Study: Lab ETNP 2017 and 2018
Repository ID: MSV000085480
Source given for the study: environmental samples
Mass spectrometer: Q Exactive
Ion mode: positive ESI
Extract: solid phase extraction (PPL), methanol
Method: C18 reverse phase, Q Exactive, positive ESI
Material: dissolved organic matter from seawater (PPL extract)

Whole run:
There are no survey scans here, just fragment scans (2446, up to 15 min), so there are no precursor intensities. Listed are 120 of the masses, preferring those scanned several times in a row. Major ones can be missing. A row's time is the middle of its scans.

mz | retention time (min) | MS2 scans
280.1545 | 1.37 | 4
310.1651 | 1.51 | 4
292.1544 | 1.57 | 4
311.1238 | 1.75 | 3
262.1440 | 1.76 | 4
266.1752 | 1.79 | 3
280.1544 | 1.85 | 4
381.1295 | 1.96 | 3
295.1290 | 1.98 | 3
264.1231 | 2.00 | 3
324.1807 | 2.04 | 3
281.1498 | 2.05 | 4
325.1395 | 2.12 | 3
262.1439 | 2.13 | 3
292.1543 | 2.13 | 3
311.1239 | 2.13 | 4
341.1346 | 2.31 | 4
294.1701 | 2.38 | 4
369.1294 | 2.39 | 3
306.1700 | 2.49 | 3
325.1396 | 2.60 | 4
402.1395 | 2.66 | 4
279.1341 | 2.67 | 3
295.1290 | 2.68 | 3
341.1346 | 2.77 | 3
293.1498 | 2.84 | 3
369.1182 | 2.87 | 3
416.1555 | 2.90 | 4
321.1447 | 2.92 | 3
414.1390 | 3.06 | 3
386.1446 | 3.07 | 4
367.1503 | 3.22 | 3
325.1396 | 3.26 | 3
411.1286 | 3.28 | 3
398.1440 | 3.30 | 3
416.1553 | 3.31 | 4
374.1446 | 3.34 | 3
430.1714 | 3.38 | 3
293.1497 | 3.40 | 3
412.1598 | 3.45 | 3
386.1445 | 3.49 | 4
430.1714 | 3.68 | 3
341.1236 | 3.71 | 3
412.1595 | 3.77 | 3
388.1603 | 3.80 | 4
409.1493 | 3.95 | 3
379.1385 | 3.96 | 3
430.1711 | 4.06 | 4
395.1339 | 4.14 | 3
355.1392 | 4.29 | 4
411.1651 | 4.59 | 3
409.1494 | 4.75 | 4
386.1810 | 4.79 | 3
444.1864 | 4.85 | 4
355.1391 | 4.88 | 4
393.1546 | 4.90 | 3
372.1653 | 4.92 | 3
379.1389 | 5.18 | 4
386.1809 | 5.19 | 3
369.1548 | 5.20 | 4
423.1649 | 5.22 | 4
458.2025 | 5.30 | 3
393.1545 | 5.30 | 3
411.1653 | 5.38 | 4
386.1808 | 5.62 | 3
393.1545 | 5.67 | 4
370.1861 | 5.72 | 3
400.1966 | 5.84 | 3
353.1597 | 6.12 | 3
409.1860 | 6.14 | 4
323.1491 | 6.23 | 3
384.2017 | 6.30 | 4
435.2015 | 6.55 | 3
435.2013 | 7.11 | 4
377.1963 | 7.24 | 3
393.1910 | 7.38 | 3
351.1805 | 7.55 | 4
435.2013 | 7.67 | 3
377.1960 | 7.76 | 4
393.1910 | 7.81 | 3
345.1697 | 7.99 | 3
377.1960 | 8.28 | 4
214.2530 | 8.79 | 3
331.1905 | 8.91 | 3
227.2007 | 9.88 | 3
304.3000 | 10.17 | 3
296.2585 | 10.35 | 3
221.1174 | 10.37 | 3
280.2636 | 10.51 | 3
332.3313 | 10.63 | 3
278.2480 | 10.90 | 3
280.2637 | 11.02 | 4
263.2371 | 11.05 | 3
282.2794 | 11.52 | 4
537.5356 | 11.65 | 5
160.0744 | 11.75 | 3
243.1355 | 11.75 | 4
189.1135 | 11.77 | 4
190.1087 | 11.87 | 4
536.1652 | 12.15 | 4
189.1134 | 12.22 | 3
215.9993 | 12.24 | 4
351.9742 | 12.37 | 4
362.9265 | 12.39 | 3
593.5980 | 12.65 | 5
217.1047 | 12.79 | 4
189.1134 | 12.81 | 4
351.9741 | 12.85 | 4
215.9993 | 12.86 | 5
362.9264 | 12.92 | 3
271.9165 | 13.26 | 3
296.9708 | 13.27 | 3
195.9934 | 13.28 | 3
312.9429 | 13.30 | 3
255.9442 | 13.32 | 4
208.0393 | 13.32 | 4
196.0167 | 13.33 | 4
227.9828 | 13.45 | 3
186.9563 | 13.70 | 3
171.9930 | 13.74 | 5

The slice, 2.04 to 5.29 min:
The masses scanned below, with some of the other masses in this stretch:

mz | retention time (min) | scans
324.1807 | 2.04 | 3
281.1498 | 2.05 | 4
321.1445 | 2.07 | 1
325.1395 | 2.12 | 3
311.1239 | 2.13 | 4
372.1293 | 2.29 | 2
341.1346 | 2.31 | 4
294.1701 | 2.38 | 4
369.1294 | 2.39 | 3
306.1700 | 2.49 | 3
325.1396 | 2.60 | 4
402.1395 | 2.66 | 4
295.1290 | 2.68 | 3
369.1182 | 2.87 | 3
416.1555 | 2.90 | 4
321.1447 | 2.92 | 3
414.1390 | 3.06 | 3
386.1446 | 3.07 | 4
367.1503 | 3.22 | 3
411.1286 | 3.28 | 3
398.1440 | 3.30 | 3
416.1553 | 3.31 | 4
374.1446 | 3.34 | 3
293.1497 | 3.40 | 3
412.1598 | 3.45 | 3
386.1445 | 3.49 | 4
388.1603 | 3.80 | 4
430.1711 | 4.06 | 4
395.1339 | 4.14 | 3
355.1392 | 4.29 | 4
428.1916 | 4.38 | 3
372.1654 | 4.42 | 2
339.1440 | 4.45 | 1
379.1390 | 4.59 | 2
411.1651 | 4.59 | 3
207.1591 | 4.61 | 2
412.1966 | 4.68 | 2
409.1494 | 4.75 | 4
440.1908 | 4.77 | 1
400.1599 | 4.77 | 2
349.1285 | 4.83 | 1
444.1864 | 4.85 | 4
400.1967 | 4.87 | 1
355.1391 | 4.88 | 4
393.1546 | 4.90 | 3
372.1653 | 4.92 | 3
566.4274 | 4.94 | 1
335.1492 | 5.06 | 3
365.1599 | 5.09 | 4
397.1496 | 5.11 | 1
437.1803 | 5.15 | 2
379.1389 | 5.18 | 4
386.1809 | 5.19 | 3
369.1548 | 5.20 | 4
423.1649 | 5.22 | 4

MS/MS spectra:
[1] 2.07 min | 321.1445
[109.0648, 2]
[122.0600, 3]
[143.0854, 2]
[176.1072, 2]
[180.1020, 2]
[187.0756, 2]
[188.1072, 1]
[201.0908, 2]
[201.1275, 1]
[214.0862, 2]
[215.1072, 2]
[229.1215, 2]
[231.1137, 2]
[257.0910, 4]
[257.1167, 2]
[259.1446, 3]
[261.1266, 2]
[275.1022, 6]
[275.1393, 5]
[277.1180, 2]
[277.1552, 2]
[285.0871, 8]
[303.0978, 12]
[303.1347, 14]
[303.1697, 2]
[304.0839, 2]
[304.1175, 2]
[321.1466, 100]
Composition C16H21N2O5+; not identified further.
Assigned peaks: m/z 109.0648 C7H9O+; m/z 122.0600 C7H8NO+; m/z 143.0854 C11H11+; m/z 176.1072 C11H14NO+; m/z 180.1020 C10H14NO2+; m/z 187.0756 C12H11O2+; m/z 188.1072 C12H14NO+; m/z 201.0908 C13H13O2+; m/z 201.1275 C14H17O+; m/z 214.0862 C13H12NO2+; m/z 215.1072 C14H15O2+; m/z 231.1137 C13H15N2O2+; m/z 259.1446 C15H19N2O2+; m/z 275.1022 C14H15N2O4+; m/z 275.1393 C15H19N2O3+; m/z 277.1180 C14H17N2O4+; m/z 277.1552 C15H21N2O3+; m/z 303.1347 C16H19N2O4+; m/z 304.1175 C16H18NO5+; m/z 321.1466 precursor

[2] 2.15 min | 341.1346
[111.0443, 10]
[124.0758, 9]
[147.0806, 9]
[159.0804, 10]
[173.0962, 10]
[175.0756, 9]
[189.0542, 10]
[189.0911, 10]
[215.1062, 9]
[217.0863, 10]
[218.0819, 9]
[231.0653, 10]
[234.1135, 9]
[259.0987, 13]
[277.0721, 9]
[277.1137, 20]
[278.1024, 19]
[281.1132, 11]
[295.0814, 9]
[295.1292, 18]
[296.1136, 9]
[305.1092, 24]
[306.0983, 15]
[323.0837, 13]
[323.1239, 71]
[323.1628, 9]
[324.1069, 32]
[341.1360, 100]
Composition C15H21N2O7+; not identified further.
Assigned peaks: m/z 111.0443 C6H7O2+; m/z 124.0758 C7H10NO+; m/z 147.0806 C10H11O+; m/z 159.0804 C11H11O+; m/z 173.0962 C12H13O+; m/z 175.0756 C11H11O2+; m/z 189.0542 C11H9O3+; m/z 189.0911 C12H13O2+; m/z 215.1062 C14H15O2+; m/z 217.0863 C13H13O3+; m/z 218.0819 C12H12NO3+; m/z 231.0653 C13H11O4+; m/z 234.1135 C13H16NO3+; m/z 278.1024 C14H16NO5+; m/z 281.1132 C13H17N2O5+; m/z 295.0814 C14H15O7+; m/z 295.1292 C14H19N2O5+; m/z 296.1136 C14H18NO6+; m/z 306.0983 C15H16NO6+; m/z 323.1239 C15H19N2O6+; m/z 341.1360 precursor

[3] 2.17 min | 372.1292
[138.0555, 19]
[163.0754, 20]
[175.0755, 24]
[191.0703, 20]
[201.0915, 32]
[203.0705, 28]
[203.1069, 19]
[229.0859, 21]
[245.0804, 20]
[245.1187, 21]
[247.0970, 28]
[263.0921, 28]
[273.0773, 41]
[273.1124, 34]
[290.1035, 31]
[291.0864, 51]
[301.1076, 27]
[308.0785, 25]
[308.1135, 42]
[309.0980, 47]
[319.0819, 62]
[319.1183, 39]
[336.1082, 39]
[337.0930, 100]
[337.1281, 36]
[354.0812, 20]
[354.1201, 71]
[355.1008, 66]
Composition C16H22NO9+; not identified further.
Assigned peaks: m/z 163.0754 C10H11O2+; m/z 175.0755 C11H11O2+; m/z 191.0703 C11H11O3+; m/z 201.0915 C13H13O2+; m/z 203.0705 C12H11O3+; m/z 203.1069 C13H15O2+; m/z 229.0859 C14H13O3+; m/z 245.0804 C14H13O4+; m/z 247.0970 C14H15O4+; m/z 263.0921 C14H15O5+; m/z 290.1035 C15H16NO5+; m/z 291.0864 C15H15O6+; m/z 308.1135 C15H18NO6+; m/z 309.0980 C15H17O7+; m/z 319.0819 C16H15O7+; m/z 336.1082 C16H18NO7+; m/z 337.0930 C16H17O8+

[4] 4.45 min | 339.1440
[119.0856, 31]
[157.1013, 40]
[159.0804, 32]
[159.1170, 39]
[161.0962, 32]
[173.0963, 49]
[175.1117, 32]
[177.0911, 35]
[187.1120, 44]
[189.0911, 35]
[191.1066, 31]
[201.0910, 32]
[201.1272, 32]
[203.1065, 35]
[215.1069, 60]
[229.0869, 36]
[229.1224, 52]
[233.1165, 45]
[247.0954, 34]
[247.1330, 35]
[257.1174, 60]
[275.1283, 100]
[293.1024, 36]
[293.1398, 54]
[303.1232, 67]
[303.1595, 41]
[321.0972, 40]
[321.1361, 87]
Precursor loses 2 H2O to 303.1232, CH2O2 to 293.1398, C2H6O to 293.1024, CH2O2 + H2O to 275.1283. By mass alone: 159.1170 C12H15+, 157.1013 C12H13+, 119.0856 C9H11+. No confident formula. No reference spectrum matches.

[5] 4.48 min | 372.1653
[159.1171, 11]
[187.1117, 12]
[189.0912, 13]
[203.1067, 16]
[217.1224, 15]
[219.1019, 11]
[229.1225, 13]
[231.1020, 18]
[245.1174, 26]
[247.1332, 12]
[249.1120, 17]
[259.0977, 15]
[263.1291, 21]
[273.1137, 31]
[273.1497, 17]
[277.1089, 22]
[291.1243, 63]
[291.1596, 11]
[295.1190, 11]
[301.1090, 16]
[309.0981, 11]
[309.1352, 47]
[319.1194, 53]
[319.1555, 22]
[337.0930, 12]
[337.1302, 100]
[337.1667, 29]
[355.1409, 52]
Likely formula C17H22O8 ([M+NH4]+, ion C17H26NO8+).

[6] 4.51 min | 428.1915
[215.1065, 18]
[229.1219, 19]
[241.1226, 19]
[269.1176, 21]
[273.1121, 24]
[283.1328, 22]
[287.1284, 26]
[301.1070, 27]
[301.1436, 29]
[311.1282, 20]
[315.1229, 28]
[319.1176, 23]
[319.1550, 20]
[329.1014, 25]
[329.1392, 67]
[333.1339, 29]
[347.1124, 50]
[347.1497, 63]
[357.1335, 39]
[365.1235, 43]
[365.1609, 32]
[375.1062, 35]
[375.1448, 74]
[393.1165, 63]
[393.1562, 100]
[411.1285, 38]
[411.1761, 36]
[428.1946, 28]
Likely formula C20H26O9 ([M+NH4]+, ion C20H30NO9+).
Assigned peaks: m/z 215.1065 C14H15O2+; m/z 229.1219 C15H17O2+; m/z 269.1176 C17H17O3+; m/z 283.1328 C18H19O3+; m/z 287.1284 C17H19O4+; m/z 301.1070 C17H17O5+; m/z 301.1436 C18H21O4+; m/z 311.1282 C19H19O4+; m/z 315.1229 C18H19O5+; m/z 319.1176 C17H19O6+; m/z 319.1550 C18H23O5+; m/z 329.1014 C18H17O6+; m/z 329.1392 C19H21O5+; m/z 333.1339 C18H21O6+; m/z 347.1124 C18H19O7+; m/z 347.1497 C19H23O6+; m/z 357.1335 C20H21O6+; m/z 365.1235 C18H21O8+; m/z 365.1609 C19H25O7+; m/z 375.1448 C20H23O7+; m/z 428.1946 precursor

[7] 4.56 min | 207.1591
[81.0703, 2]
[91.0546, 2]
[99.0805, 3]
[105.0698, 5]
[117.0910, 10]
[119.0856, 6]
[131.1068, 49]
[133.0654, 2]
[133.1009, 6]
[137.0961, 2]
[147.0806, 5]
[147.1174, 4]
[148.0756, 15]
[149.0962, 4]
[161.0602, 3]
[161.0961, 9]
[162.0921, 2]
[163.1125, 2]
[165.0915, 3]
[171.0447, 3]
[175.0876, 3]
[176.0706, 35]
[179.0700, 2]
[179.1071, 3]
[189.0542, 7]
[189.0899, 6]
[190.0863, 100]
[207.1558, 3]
Best ion formula, uncertain: C10H23O4+. Some main peaks are unassigned, so the spectrum may be mixed.

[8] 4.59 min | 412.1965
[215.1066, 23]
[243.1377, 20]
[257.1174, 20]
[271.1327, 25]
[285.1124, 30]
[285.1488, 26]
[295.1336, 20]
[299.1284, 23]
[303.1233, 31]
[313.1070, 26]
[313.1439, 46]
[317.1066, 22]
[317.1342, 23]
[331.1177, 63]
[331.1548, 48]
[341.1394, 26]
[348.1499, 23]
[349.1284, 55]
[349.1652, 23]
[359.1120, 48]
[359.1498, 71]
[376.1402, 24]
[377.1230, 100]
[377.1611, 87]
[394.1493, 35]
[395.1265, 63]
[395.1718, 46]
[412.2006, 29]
Likely formula C20H26O8 ([M+NH4]+, ion C20H30NO8+).

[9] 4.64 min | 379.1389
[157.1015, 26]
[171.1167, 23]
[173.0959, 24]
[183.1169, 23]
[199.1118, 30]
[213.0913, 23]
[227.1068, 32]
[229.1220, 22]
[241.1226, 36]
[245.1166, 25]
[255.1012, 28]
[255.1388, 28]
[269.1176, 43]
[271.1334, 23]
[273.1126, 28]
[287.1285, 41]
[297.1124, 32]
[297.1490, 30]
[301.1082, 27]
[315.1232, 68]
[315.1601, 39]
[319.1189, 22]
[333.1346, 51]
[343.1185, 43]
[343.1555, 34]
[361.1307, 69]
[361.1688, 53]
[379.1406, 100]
Composition C19H23O8+; not identified further.
Assigned peaks: m/z 157.1015 C12H13+; m/z 171.1167 C13H15+; m/z 173.0959 C12H13O+; m/z 183.1169 C14H15+; m/z 199.1118 C14H15O+; m/z 213.0913 C14H13O2+; m/z 227.1068 C15H15O2+; m/z 229.1220 C15H17O2+; m/z 241.1226 C16H17O2+; m/z 245.1166 C15H17O3+; m/z 255.1012 C16H15O3+; m/z 255.1388 C17H19O2+; m/z 269.1176 C17H17O3+; m/z 271.1334 C17H19O3+; m/z 273.1126 C16H17O4+; m/z 287.1285 C17H19O4+; m/z 297.1124 C18H17O4+; m/z 301.1082 C17H17O5+; m/z 315.1232 C18H19O5+; m/z 319.1189 C17H19O6+; m/z 333.1346 C18H21O6+; m/z 343.1185 C19H19O6+; m/z 379.1406 precursor

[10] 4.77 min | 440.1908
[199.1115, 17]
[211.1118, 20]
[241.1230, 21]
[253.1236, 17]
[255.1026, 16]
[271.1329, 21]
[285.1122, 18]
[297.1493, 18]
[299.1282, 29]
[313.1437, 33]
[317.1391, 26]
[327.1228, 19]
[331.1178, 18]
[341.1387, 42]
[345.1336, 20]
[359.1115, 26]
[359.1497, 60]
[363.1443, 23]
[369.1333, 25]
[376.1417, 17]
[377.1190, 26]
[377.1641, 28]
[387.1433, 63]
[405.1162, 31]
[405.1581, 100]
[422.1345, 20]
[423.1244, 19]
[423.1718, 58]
Likely formula C21H26O9 ([M+NH4]+, ion C21H30NO9+).
Assigned peaks: m/z 199.1115 C14H15O+; m/z 211.1118 C15H15O+; m/z 241.1230 C16H17O2+; m/z 271.1329 C17H19O3+; m/z 297.1493 C19H21O3+; m/z 299.1282 C18H19O4+; m/z 313.1437 C19H21O4+; m/z 317.1391 C18H21O5+; m/z 327.1228 C19H19O5+; m/z 331.1178 C18H19O6+; m/z 341.1387 C20H21O5+; m/z 345.1336 C19H21O6+; m/z 359.1497 C20H23O6+; m/z 363.1443 C19H23O7+; m/z 369.1333 C21H21O6+; m/z 387.1433 C21H23O7+

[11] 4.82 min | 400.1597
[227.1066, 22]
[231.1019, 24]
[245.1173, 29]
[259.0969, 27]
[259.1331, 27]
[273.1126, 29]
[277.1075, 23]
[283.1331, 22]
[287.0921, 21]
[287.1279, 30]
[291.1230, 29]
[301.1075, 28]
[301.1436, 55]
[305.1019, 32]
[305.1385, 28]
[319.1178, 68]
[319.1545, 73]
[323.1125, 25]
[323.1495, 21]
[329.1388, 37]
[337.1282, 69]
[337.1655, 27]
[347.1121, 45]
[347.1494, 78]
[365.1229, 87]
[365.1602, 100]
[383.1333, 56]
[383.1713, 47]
Likely formula C18H22O9 ([M+NH4]+, ion C18H26NO9+).
Assigned peaks: m/z 227.1066 C15H15O2+; m/z 231.1019 C14H15O3+; m/z 245.1173 C15H17O3+; m/z 259.0969 C15H15O4+; m/z 259.1331 C16H19O3+; m/z 273.1126 C16H17O4+; m/z 277.1075 C15H17O5+; m/z 287.0921 C16H15O5+; m/z 287.1279 C17H19O4+; m/z 291.1230 C16H19O5+; m/z 301.1075 C17H17O5+; m/z 305.1019 C16H17O6+; m/z 305.1385 C17H21O5+; m/z 319.1178 C17H19O6+; m/z 323.1125 C16H19O7+; m/z 323.1495 C17H23O6+; m/z 337.1282 C17H21O7+; m/z 347.1121 C18H19O7+; m/z 365.1229 C18H21O8+; m/z 383.1333 C18H23O9+

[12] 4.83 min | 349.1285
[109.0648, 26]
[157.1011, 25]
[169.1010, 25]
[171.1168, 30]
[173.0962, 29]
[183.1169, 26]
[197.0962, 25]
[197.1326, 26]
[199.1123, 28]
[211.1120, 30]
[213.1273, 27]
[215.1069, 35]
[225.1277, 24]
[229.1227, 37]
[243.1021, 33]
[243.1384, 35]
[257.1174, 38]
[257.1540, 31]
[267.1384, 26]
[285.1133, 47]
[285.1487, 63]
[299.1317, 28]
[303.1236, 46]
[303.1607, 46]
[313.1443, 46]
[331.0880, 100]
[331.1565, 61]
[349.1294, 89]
Best ion formula, uncertain: C18H21O7+.
Assigned peaks: m/z 109.0648 C7H9O+; m/z 157.1011 C12H13+; m/z 169.1010 C13H13+; m/z 171.1168 C13H15+; m/z 173.0962 C12H13O+; m/z 183.1169 C14H15+; m/z 197.0962 C14H13O+; m/z 197.1326 C15H17+; m/z 199.1123 C14H15O+; m/z 211.1120 C15H15O+; m/z 213.1273 C15H17O+; m/z 215.1069 C14H15O2+; m/z 225.1277 C16H17O+; m/z 229.1227 C15H17O2+; m/z 243.1021 C15H15O3+; m/z 243.1384 C16H19O2+; m/z 257.1174 C16H17O3+; m/z 285.1133 C17H17O4+; m/z 303.1236 C17H19O5+; m/z 349.1294 precursor

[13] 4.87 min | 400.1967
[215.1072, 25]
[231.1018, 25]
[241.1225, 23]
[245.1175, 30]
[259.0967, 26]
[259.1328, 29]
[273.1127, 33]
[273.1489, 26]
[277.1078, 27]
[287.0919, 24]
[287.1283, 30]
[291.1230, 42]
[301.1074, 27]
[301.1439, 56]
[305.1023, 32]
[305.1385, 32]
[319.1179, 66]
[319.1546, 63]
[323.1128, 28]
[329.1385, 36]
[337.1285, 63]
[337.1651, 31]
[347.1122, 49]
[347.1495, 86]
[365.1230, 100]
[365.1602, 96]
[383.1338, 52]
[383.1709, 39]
Likely formula C19H26O8 ([M+NH4]+, ion C19H30NO8+).
Assigned peaks: m/z 215.1072 C14H15O2+; m/z 241.1225 C16H17O2+; m/z 259.1328 C16H19O3+; m/z 273.1127 C16H17O4+; m/z 273.1489 C17H21O3+; m/z 287.0919 C16H15O5+; m/z 287.1283 C17H19O4+; m/z 291.1230 C16H19O5+; m/z 301.1074 C17H17O5+; m/z 301.1439 C18H21O4+; m/z 305.1023 C16H17O6+; m/z 305.1385 C17H21O5+; m/z 319.1179 C17H19O6+; m/z 319.1546 C18H23O5+; m/z 323.1128 C16H19O7+; m/z 329.1385 C19H21O5+; m/z 337.1285 C17H21O7+; m/z 337.1651 C18H25O6+; m/z 347.1495 C19H23O6+; m/z 365.1602 C19H25O7+; m/z 383.1709 C19H27O8+

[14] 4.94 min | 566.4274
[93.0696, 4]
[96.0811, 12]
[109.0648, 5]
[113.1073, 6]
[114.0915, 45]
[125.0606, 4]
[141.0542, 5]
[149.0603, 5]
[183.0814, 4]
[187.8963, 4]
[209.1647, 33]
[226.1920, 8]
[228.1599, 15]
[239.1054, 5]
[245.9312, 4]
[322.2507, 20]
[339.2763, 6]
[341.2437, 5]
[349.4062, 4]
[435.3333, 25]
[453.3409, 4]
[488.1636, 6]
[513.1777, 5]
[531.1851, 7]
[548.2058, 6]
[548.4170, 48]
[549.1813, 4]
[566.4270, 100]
[M+H]+ of C30H55N5O5; best candidate, uncertain: O=C1CCCCCNC(=O)CCCCCNC(=O)CCCCCNC(=O)CCCCCNC(=O)CCCCCN1.
Assigned peaks: m/z 93.0696 C7H9+; m/z 96.0811 C6H10N+; m/z 109.0648 C7H9O+; m/z 113.1073 C6H13N2+; m/z 114.0915 C6H12NO+; m/z 125.0606 C7H9O2+; m/z 141.0542 C7H9O3+; m/z 149.0603 C9H9O2+; m/z 183.0814 C13H11O+; m/z 209.1647 C12H21N2O+; m/z 226.1920 C12H24N3O+; m/z 228.1599 C12H22NO3+; m/z 322.2507 C20H34O3+•; m/z 339.2763 C18H35N4O2+; m/z 341.2437 C18H33N2O4+; m/z 435.3333 C24H43N4O3+; m/z 548.4170 C30H54N5O4+; m/z 566.4270 precursor
Structure candidates for C30H55N5O5 [M+H]+, most likely first: 56% O=C1CCCCCNC(=O)CCCCCNC(=O)CCCCCNC(=O)CCCCCNC(=O)CCCCCN1; 44% other

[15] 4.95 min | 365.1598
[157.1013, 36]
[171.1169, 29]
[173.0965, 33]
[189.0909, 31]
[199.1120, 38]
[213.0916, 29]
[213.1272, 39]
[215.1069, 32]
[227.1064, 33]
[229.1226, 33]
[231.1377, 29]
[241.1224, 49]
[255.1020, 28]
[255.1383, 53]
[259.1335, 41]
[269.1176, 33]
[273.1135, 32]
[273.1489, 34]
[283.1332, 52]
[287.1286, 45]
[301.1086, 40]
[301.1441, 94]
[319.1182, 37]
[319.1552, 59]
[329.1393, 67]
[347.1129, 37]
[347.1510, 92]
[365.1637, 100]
Precursor loses 2 H2O to 329.1393, CH2O2 to 319.1552, C2H6O to 319.1182, CH2O2 + H2O to 301.1441. By mass alone: 171.1169 C13H15+, 157.1013 C12H13+. No confident formula. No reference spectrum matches.

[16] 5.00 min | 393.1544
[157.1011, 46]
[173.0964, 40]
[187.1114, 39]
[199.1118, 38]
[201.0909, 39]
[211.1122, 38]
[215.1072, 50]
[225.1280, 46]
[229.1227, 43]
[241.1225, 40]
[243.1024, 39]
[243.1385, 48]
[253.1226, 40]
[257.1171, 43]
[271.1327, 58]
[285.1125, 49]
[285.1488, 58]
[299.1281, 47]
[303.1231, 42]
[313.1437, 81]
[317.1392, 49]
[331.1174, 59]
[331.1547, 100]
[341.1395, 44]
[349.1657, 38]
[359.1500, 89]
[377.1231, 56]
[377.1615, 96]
Best ion formula, uncertain: C20H25O8+.
Assigned peaks: m/z 157.1011 C12H13+; m/z 173.0964 C12H13O+; m/z 187.1114 C13H15O+; m/z 199.1118 C14H15O+; m/z 201.0909 C13H13O2+; m/z 211.1122 C15H15O+; m/z 215.1072 C14H15O2+; m/z 225.1280 C16H17O+; m/z 229.1227 C15H17O2+; m/z 241.1225 C16H17O2+; m/z 243.1024 C15H15O3+; m/z 243.1385 C16H19O2+; m/z 253.1226 C17H17O2+; m/z 257.1171 C16H17O3+; m/z 271.1327 C17H19O3+; m/z 285.1125 C17H17O4+; m/z 285.1488 C18H21O3+; m/z 299.1281 C18H19O4+; m/z 303.1231 C17H19O5+; m/z 313.1437 C19H21O4+; m/z 317.1392 C18H21O5+; m/z 331.1174 C18H19O6+; m/z 331.1547 C19H23O5+; m/z 349.1657 C19H25O6+; m/z 377.1231 C19H21O8+

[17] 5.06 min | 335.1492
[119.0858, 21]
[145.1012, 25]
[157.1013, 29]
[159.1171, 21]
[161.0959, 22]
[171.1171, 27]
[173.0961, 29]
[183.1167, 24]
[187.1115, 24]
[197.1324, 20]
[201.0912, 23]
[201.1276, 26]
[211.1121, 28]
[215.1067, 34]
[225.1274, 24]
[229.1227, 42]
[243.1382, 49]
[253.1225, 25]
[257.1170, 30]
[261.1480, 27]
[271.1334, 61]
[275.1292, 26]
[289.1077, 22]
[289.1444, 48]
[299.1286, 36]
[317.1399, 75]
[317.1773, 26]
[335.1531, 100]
Precursor loses H2O to 317.1399, 2 H2O to 299.1286, CH2O2 to 289.1444, CH2O2 + H2O to 271.1334. By mass alone: 171.1171 C13H15+, 159.1171 C12H15+, 157.1013 C12H13+, 145.1012 C11H13+, 119.0858 C9H11+. No confident formula. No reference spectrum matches.

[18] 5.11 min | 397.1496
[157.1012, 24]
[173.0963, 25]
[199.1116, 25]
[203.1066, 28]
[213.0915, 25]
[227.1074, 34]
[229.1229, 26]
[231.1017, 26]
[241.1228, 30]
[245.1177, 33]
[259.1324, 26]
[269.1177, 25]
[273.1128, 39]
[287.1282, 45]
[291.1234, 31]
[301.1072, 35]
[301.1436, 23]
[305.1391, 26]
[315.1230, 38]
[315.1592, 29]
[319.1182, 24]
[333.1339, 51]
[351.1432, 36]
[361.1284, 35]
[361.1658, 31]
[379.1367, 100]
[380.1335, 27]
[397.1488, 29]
Likely formula C19H24O9 ([M+H]+, ion C19H25O9+).
Assigned peaks: m/z 157.1012 C12H13+; m/z 173.0963 C12H13O+; m/z 199.1116 C14H15O+; m/z 203.1066 C13H15O2+; m/z 213.0915 C14H13O2+; m/z 227.1074 C15H15O2+; m/z 229.1229 C15H17O2+; m/z 231.1017 C14H15O3+; m/z 241.1228 C16H17O2+; m/z 245.1177 C15H17O3+; m/z 259.1324 C16H19O3+; m/z 269.1177 C17H17O3+; m/z 273.1128 C16H17O4+; m/z 287.1282 C17H19O4+; m/z 291.1234 C16H19O5+; m/z 301.1072 C17H17O5+; m/z 301.1436 C18H21O4+; m/z 305.1391 C17H21O5+; m/z 315.1230 C18H19O5+; m/z 319.1182 C17H19O6+; m/z 333.1339 C18H21O6+; m/z 351.1432 C18H23O7+; m/z 361.1284 C19H21O7+; m/z 397.1488 precursor

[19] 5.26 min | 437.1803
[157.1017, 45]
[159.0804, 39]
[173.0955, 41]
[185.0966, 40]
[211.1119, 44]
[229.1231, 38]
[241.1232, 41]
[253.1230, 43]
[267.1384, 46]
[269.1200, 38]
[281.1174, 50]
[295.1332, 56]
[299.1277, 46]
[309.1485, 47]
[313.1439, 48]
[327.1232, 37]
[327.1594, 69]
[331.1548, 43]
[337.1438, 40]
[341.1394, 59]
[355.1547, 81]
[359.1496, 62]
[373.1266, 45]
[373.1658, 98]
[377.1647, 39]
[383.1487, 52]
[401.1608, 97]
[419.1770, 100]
Likely formula C22H28O9 ([M+H]+, ion C22H29O9+).
Assigned peaks: m/z 157.1017 C12H13+; m/z 159.0804 C11H11O+; m/z 173.0955 C12H13O+; m/z 185.0966 C13H13O+; m/z 211.1119 C15H15O+; m/z 229.1231 C15H17O2+; m/z 241.1232 C16H17O2+; m/z 253.1230 C17H17O2+; m/z 267.1384 C18H19O2+; m/z 295.1332 C19H19O3+; m/z 299.1277 C18H19O4+; m/z 309.1485 C20H21O3+; m/z 313.1439 C19H21O4+; m/z 327.1232 C19H19O5+; m/z 327.1594 C20H23O4+; m/z 331.1548 C19H23O5+; m/z 337.1438 C21H21O4+; m/z 341.1394 C20H21O5+; m/z 355.1547 C21H23O5+; m/z 359.1496 C20H23O6+; m/z 373.1658 C21H25O6+; m/z 383.1487 C22H23O6+; m/z 401.1608 C22H25O7+

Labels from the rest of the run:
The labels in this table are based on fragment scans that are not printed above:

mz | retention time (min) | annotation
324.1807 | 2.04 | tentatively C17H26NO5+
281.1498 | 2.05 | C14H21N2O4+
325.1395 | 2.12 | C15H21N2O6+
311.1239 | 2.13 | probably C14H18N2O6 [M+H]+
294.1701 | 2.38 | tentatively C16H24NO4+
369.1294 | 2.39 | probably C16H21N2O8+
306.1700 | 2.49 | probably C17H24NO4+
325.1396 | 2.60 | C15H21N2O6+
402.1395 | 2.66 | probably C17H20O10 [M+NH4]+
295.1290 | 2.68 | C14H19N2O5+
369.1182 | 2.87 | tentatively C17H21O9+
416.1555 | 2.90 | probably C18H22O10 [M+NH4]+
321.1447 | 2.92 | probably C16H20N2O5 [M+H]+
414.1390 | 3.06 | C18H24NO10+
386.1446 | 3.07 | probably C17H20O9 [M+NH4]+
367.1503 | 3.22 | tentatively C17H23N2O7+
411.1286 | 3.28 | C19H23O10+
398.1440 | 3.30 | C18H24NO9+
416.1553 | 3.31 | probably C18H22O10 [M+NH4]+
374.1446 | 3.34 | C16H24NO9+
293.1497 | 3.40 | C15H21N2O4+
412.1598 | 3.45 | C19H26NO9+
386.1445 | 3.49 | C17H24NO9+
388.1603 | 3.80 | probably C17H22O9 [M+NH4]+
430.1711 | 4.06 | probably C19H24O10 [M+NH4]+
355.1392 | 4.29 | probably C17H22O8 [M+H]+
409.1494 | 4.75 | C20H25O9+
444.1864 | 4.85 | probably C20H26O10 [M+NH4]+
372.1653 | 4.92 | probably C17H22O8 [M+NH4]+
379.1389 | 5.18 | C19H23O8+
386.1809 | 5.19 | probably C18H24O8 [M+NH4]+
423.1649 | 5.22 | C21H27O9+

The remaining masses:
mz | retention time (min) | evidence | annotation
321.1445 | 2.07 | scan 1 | C16H21N2O5+
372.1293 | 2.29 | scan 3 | C16H22NO9+
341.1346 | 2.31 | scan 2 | C15H21N2O7+
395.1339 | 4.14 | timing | probably [M+H-H2O]+ of the molecule that gives 430.1711 (C19H24O10)
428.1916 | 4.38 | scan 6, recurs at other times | probably C20H26O9 [M+NH4]+ (perhaps background, or a peak's tail)
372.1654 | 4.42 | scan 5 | probably C17H22O8 [M+NH4]+
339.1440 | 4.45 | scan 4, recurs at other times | unlabelled (perhaps background, or a peak's tail)
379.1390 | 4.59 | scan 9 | C19H23O8+
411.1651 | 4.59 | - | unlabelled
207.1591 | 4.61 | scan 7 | tentatively C10H23O4+ (the spectrum may be mixed)
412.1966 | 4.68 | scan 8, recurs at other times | probably C20H26O8 [M+NH4]+ (perhaps background, or a peak's tail)
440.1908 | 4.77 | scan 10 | probably C21H26O9 [M+NH4]+
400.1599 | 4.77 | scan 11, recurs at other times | probably C18H22O9 [M+NH4]+ (perhaps background, or a peak's tail)
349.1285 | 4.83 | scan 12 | tentatively C18H21O7+
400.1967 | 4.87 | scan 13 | probably C19H26O8 [M+NH4]+
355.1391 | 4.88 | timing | probably [M+H]+ of the molecule that gives 372.1653 (C17H22O8)
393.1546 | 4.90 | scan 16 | tentatively C20H25O8+
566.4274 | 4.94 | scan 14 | tentatively O=C1CCCCCNC(=O)CCCCCNC(=O)CCCCCNC(=O)CCCCCNC(=O)CCCCCN1, C30H55N5O5 [M+H]+, usually a lab contaminant
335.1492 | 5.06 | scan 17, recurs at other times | unlabelled (perhaps background, or a peak's tail)
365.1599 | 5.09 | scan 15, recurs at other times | unlabelled (perhaps background, or a peak's tail)
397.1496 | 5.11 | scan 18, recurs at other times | probably C19H24O9 [M+H]+ (perhaps background, or a peak's tail)
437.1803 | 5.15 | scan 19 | probably C22H28O9 [M+H]+
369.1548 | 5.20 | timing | probably [M+H]+ of the molecule that gives 386.1809 (C18H24O8)

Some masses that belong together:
- At 4.06 min, 2 masses probably come from one molecule, C19H24O10: 430.1711 [M+NH4]+ and 395.1339 [M+H-H2O]+.
- At 4.92 min, 2 masses probably come from one molecule, C17H22O8: 372.1653 [M+NH4]+ and 355.1391 [M+H]+.
- At 5.19 min, 2 masses probably come from one molecule, C18H24O8: 386.1809 [M+NH4]+ and 369.1548 [M+H]+.